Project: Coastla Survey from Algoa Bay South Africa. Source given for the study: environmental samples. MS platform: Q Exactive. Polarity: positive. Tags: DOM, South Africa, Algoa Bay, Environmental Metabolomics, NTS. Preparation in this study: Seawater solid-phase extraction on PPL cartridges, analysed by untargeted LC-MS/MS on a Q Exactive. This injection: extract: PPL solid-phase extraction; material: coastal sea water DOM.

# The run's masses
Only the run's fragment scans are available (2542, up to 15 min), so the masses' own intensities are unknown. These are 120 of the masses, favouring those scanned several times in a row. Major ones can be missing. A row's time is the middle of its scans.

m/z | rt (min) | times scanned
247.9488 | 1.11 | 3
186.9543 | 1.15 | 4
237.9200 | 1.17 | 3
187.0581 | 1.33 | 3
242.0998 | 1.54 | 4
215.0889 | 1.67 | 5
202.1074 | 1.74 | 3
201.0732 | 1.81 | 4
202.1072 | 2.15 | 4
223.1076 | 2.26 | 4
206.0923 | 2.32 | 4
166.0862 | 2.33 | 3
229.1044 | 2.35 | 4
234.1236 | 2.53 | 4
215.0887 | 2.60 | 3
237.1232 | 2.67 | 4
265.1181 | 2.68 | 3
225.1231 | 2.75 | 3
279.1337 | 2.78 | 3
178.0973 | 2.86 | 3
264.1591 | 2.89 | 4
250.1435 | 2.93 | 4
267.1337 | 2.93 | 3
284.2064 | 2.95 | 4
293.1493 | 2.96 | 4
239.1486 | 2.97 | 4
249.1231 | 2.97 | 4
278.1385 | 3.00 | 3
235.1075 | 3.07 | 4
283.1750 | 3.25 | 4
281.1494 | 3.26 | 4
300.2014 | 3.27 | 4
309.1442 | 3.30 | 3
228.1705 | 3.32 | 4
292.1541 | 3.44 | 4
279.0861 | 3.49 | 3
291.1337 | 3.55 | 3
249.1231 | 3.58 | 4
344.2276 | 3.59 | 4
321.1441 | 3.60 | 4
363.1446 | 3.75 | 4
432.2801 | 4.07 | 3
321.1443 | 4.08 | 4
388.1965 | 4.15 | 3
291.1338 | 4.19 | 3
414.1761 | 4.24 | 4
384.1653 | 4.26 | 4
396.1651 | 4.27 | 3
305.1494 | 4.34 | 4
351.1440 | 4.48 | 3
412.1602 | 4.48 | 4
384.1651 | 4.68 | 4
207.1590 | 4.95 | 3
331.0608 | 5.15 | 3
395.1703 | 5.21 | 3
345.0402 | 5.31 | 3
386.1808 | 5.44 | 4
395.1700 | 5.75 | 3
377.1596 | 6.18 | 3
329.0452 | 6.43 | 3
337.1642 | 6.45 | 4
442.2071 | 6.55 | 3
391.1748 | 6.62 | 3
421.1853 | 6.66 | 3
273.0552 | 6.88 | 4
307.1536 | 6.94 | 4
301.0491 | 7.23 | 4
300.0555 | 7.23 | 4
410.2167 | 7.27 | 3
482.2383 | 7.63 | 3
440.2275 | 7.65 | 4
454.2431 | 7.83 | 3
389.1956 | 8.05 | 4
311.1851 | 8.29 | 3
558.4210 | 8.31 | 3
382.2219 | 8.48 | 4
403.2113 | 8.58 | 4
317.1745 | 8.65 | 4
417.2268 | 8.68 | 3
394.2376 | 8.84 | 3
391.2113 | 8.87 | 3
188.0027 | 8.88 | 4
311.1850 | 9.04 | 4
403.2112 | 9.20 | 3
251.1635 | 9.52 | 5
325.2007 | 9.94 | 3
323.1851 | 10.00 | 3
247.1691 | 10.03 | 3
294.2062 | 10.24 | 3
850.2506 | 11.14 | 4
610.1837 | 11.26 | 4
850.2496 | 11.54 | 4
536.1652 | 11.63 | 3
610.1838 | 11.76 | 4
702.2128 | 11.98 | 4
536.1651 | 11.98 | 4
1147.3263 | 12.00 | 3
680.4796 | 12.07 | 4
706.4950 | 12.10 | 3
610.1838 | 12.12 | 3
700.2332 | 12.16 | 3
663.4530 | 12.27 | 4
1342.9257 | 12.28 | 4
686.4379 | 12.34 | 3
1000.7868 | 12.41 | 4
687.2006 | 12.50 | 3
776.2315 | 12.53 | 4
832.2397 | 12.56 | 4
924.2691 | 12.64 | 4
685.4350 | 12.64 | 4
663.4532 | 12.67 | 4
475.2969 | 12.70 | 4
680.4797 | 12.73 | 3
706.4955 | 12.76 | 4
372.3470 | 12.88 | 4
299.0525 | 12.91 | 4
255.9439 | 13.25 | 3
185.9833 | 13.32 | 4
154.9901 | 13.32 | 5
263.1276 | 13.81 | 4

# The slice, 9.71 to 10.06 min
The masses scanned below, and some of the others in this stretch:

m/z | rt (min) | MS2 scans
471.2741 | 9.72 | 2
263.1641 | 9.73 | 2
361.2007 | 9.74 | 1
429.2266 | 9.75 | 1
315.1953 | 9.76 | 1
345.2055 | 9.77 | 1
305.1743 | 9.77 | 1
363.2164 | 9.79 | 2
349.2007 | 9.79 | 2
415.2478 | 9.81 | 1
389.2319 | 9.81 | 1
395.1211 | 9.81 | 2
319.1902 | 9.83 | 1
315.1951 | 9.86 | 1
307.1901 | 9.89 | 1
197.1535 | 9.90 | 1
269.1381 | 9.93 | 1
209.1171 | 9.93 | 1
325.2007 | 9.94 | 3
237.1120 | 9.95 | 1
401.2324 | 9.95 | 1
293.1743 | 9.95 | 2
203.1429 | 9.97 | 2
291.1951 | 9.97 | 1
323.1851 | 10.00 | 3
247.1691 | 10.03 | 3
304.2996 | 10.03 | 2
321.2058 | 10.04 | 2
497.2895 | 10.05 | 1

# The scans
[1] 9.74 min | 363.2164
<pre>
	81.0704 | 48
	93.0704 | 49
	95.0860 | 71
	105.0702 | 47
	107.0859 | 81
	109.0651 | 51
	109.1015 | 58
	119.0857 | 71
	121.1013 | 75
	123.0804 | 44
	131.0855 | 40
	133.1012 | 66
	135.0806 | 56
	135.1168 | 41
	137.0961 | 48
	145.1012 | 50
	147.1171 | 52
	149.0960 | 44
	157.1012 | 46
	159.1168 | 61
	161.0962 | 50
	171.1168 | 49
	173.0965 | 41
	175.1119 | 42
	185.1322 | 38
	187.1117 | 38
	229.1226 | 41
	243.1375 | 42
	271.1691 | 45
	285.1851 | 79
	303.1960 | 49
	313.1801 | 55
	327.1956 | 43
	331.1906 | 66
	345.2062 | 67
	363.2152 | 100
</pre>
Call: Neutral losses: H2O to 345.2062, CH4O to 331.1906, 2 H2O to 327.1956, C2H4O2 to 303.1960. Composition C21H31O5+; not identified further. This scan alone may not settle the call.

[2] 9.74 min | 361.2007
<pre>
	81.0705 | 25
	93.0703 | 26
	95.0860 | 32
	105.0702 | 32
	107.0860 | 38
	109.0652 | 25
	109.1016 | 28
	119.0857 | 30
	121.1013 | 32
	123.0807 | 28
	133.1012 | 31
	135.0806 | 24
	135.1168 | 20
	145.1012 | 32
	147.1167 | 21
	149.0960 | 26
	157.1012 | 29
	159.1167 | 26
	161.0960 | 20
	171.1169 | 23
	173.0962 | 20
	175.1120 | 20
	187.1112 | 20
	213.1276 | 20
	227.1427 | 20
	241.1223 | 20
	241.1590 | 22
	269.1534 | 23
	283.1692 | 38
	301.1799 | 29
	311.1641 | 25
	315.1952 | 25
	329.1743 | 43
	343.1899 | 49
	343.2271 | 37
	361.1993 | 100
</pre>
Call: Fragments: 343.1899 C21H27O4+, 329.1743 C20H25O4+, 283.1692 C19H23O2+, 107.0860 C8H11+. Composition C21H29O5+; not identified further.

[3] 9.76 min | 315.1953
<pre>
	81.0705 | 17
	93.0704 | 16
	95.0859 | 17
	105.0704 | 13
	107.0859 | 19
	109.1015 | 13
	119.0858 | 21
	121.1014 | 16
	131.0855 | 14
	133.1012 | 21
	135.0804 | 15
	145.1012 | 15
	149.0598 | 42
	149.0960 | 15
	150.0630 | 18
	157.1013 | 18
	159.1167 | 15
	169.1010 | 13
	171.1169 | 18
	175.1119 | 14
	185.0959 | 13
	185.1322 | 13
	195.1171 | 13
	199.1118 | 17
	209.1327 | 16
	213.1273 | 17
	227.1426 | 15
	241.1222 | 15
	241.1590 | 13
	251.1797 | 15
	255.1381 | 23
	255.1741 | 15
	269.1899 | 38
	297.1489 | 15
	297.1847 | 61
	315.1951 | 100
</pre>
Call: Assigned ions: 297.1847 C20H25O2+, 269.1899 C19H25O+, 255.1381 C17H19O2+, 149.0598 C9H9O2+. Composition C20H27O3+; not identified further.

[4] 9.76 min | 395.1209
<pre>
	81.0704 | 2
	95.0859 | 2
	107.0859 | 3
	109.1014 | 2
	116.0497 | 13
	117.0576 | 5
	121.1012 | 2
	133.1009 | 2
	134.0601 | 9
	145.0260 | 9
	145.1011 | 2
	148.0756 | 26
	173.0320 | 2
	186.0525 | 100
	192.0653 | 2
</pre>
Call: Fragment formulas: 186.0525 C9H7F3N+, 148.0756 C9H10NO+, 145.0260 C7H4F3+, 134.0601 C8H8NO+. Trifloxystrobin CGA 321113, C19H17F3N2O4, [M+H]+, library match (level 2). SMILES CON=C(C(=O)O)c1ccccc1CON=C(C)c1cccc(C(F)(F)F)c1

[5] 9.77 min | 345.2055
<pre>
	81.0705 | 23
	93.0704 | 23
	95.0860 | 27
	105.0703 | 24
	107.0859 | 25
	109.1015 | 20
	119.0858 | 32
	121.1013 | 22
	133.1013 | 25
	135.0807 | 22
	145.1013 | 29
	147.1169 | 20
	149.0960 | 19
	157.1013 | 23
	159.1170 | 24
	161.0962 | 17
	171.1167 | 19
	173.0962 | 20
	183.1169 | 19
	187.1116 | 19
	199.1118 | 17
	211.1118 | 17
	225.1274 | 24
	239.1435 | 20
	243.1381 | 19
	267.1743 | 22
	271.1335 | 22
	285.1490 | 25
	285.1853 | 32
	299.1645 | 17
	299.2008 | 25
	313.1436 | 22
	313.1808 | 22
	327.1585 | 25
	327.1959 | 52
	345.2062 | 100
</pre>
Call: Fragments: 327.1959 C21H27O3+, 119.0858 C9H11+. Composition C21H29O4+; not identified further.

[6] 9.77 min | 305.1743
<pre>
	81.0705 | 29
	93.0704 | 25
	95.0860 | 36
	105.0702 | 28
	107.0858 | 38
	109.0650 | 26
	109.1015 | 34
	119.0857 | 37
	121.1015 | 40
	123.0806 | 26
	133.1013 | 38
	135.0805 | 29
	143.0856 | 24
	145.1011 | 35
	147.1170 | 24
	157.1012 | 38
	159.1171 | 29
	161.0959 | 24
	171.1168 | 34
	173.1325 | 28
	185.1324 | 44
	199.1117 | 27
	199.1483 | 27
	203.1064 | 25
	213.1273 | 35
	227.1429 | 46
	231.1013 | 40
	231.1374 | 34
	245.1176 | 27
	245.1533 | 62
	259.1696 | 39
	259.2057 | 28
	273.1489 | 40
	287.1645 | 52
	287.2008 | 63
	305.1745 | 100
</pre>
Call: Neutral losses: H2O to 287.1645, CH4O to 273.1489, CH2O2 to 259.1696, C2H4O2 to 245.1533. Composition C18H25O4+; not identified further.

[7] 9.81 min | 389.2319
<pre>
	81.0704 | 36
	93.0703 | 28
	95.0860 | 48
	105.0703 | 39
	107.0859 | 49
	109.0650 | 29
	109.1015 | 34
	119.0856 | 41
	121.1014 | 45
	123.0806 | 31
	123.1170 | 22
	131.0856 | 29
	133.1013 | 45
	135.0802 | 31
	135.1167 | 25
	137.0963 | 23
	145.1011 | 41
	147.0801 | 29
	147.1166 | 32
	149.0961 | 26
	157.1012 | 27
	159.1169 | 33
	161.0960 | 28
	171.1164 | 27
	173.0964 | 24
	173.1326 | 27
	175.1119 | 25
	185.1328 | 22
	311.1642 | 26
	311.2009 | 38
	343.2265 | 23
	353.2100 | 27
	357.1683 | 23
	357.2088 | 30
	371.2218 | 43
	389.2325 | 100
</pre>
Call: Fragment formulas: 371.2218 C23H31O4+, 107.0859 C8H11+, 95.0860 C7H11+. Composition C23H33O5+; not identified further.

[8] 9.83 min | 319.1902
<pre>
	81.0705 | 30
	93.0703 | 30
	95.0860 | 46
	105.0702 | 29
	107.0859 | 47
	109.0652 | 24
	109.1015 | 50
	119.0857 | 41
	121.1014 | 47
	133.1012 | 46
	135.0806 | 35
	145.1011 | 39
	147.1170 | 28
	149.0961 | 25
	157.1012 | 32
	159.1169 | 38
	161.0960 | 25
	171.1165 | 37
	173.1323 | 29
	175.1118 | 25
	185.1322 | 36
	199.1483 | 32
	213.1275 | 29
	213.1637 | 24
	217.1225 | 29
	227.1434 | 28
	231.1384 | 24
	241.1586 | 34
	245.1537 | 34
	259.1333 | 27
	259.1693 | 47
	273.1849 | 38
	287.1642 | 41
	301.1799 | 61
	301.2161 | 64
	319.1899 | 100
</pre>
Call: Neutral losses: H2O to 301.1799, CH4O to 287.1642, CH2O2 to 273.1849, C2H4O2 to 259.1693. Assigned product ions: 301.1799 C19H25O3+, 109.1015 C8H13+, 107.0859 C8H11+. Composition C19H27O4+; not identified further.

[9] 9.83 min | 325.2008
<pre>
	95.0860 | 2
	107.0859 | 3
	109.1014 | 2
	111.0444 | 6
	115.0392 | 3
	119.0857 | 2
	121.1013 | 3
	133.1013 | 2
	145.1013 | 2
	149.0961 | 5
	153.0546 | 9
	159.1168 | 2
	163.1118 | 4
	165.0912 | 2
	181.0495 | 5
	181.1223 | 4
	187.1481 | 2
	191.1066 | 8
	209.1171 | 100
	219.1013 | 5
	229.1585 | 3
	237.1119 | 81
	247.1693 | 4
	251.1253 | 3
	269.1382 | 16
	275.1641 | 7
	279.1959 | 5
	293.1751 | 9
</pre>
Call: Best ion formula, uncertain: C18H29O5+.

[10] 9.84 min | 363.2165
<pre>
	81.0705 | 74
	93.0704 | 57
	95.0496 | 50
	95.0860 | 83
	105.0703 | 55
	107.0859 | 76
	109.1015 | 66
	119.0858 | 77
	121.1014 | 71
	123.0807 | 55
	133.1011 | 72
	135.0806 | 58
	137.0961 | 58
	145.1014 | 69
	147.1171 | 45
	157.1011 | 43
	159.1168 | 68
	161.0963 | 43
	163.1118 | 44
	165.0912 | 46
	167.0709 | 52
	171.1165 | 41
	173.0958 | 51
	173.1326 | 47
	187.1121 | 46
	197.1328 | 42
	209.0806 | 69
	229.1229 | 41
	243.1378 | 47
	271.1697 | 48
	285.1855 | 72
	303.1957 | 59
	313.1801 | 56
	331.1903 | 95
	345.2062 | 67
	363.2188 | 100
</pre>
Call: Assigned product ions: 331.1903 C20H27O4+, 285.1855 C19H25O2+, 119.0858 C9H11+, 107.0859 C8H11+, 95.0860 C7H11+, 81.0705 C6H9+. Likely formula C21H30O5 ([M+H]+, ion C21H31O5+).

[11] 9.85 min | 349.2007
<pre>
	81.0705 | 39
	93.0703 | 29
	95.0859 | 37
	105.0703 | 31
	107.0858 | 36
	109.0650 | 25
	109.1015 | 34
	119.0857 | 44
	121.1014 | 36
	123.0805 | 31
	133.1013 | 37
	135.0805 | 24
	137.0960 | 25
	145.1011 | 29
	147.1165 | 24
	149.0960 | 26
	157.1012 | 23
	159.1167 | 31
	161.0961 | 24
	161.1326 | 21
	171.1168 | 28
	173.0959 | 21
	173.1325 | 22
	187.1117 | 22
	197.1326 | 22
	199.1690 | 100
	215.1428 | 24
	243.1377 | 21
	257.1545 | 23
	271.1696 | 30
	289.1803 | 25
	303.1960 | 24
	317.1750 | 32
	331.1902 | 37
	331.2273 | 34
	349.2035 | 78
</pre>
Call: Neutral losses: H2O to 331.1902, CH4O to 317.1750, CH2O2 to 303.1960, C2H4O2 to 289.1803. By mass alone: 119.0857 C9H11+, 109.1015 C8H13+, 107.0858 C8H11+, 105.0703 C8H9+, 95.0859 C7H11+. No confident formula. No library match.

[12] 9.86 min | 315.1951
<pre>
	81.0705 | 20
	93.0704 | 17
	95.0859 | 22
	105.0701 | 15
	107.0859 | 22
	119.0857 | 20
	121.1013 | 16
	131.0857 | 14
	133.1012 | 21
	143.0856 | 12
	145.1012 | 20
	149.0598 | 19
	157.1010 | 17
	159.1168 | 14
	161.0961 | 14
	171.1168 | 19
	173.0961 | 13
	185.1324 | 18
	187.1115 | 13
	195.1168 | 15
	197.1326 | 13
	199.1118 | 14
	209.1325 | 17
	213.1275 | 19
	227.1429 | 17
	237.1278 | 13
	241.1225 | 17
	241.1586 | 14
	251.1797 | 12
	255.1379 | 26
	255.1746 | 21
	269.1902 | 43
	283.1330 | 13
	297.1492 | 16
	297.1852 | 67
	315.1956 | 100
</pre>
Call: Assigned product ions: 297.1852 C20H25O2+, 269.1902 C19H25O+. Composition C20H27O3+; not identified further.

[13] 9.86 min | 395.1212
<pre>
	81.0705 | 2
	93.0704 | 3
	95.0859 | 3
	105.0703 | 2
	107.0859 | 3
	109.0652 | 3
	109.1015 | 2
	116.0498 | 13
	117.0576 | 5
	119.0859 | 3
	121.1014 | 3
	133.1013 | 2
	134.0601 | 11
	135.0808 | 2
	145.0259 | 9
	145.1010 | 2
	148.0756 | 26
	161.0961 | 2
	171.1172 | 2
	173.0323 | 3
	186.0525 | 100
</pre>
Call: Fragments: 186.0525 C9H7F3N+, 148.0756 C9H10NO+, 134.0601 C8H8NO+. Level 3: C19H17F3N2O4 | [M+H]+ | Trifloxystrobin CGA 321113 or isomer | CON=C(C(=O)O)c1ccccc1CON=C(C)c1cccc(C(F)(F)F)c1

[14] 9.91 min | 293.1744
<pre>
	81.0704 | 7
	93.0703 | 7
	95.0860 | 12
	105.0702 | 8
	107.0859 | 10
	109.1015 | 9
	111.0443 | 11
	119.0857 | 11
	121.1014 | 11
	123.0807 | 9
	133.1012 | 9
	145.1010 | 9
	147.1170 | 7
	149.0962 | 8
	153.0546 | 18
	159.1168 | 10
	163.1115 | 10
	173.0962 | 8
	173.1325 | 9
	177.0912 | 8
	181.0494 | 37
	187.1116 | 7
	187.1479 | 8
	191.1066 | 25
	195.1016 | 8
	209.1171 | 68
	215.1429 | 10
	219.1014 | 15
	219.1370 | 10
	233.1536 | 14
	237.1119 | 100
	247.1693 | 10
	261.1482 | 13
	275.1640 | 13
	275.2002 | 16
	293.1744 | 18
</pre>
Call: Fragments: 237.1119 C13H17O4+, 209.1171 C12H17O3+. Composition C17H25O4+; not identified further.

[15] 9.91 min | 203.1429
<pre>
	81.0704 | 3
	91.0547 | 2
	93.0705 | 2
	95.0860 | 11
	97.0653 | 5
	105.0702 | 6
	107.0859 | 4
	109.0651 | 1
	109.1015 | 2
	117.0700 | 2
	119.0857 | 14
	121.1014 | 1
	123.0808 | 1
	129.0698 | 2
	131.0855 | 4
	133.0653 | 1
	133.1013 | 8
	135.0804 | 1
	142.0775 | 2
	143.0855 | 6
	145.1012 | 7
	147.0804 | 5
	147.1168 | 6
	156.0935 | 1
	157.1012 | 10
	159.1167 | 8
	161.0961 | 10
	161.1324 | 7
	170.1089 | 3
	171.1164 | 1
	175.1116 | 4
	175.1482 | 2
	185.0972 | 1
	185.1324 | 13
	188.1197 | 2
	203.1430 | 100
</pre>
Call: Assigned ions: 185.1324 C14H17+, 119.0857 C9H11+, 95.0860 C7H11+. Composition C14H19O+; not identified further.

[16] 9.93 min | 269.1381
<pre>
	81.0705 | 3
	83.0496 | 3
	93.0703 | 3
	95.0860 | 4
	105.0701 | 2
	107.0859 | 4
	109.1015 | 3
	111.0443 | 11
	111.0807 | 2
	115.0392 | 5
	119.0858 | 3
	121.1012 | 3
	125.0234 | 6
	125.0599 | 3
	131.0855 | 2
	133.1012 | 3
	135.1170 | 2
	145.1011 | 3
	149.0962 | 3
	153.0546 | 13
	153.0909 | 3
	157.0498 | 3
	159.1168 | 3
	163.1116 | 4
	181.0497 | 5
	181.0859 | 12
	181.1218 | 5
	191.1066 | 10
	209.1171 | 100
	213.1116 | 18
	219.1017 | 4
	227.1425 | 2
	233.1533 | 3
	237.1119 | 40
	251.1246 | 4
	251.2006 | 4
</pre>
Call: Assigned ions: 237.1119 C13H17O4+, 209.1171 C12H17O3+. Composition C14H21O5+; not identified further.

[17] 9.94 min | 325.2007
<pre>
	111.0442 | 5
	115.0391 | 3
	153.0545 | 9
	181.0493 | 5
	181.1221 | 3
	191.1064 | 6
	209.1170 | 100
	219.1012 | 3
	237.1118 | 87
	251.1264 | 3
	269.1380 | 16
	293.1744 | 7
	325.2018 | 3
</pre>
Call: Assigned product ions: 237.1118 C13H17O4+, 209.1170 C12H17O3+. Best ion formula, uncertain: C18H29O5+.

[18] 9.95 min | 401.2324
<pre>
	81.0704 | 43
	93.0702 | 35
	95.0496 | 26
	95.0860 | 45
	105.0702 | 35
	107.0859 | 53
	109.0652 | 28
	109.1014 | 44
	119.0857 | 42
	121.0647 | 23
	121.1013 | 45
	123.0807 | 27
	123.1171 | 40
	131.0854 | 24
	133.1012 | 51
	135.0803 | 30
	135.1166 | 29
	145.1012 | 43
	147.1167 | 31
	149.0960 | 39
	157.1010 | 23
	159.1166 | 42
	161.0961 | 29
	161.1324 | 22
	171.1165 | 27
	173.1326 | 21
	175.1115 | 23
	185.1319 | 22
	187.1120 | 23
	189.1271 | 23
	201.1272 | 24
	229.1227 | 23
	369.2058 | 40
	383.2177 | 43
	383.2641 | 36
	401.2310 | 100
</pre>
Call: Fragments: 109.1014 C8H13+, 107.0859 C8H11+, 95.0860 C7H11+. Composition C24H33O5+; not identified further.

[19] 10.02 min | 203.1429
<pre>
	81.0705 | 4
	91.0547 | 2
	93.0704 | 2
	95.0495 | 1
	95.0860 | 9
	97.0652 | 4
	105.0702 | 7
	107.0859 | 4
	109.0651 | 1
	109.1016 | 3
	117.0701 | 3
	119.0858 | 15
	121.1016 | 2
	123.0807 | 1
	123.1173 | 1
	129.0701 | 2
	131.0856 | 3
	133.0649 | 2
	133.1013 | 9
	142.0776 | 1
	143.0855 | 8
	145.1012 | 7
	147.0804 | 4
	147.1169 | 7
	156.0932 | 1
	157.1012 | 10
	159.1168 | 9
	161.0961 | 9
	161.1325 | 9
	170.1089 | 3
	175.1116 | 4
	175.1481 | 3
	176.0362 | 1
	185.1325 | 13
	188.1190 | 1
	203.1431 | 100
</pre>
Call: Composition C14H19O+; not identified further.

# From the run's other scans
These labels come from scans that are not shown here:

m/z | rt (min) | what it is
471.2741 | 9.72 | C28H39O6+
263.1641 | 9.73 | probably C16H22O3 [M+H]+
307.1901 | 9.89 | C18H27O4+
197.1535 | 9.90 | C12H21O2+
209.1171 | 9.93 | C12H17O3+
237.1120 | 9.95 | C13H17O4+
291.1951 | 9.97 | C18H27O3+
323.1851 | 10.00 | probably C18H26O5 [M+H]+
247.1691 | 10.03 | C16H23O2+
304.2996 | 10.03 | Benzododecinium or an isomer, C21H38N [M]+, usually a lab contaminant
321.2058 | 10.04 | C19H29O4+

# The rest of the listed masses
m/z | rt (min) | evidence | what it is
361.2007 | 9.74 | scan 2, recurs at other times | C21H29O5+ (perhaps background, or a peak's tail)
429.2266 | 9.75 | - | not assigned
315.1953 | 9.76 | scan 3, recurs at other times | C20H27O3+ (perhaps background, or a peak's tail)
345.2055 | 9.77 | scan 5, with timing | probably [M+H-H2O]+ of the molecule that gives 363.2164 (C21H30O5)
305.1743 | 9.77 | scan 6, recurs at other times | C18H25O4+ (perhaps background, or a peak's tail)
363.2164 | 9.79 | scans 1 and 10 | probably C21H30O5 [M+H]+
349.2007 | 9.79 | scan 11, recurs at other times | not assigned (perhaps background, or a peak's tail)
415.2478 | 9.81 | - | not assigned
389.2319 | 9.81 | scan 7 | C23H33O5+
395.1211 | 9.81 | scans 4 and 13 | putatively Trifloxystrobin CGA 321113, C19H17F3N2O4 [M+H]+
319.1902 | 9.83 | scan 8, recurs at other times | C19H27O4+ (perhaps background, or a peak's tail)
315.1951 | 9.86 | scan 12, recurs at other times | C20H27O3+ (perhaps background, or a peak's tail)
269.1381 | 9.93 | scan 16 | C14H21O5+
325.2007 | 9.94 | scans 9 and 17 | tentatively C18H29O5+
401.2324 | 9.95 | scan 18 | C24H33O5+
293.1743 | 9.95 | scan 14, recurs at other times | C17H25O4+ (perhaps background, or a peak's tail)
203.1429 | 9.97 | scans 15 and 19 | C14H19O+
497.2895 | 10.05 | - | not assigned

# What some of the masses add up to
- At 9.79 min, 2 masses probably come from one molecule, C21H30O5: 363.2164 [M+H]+ and 345.2055 [M+H-H2O]+.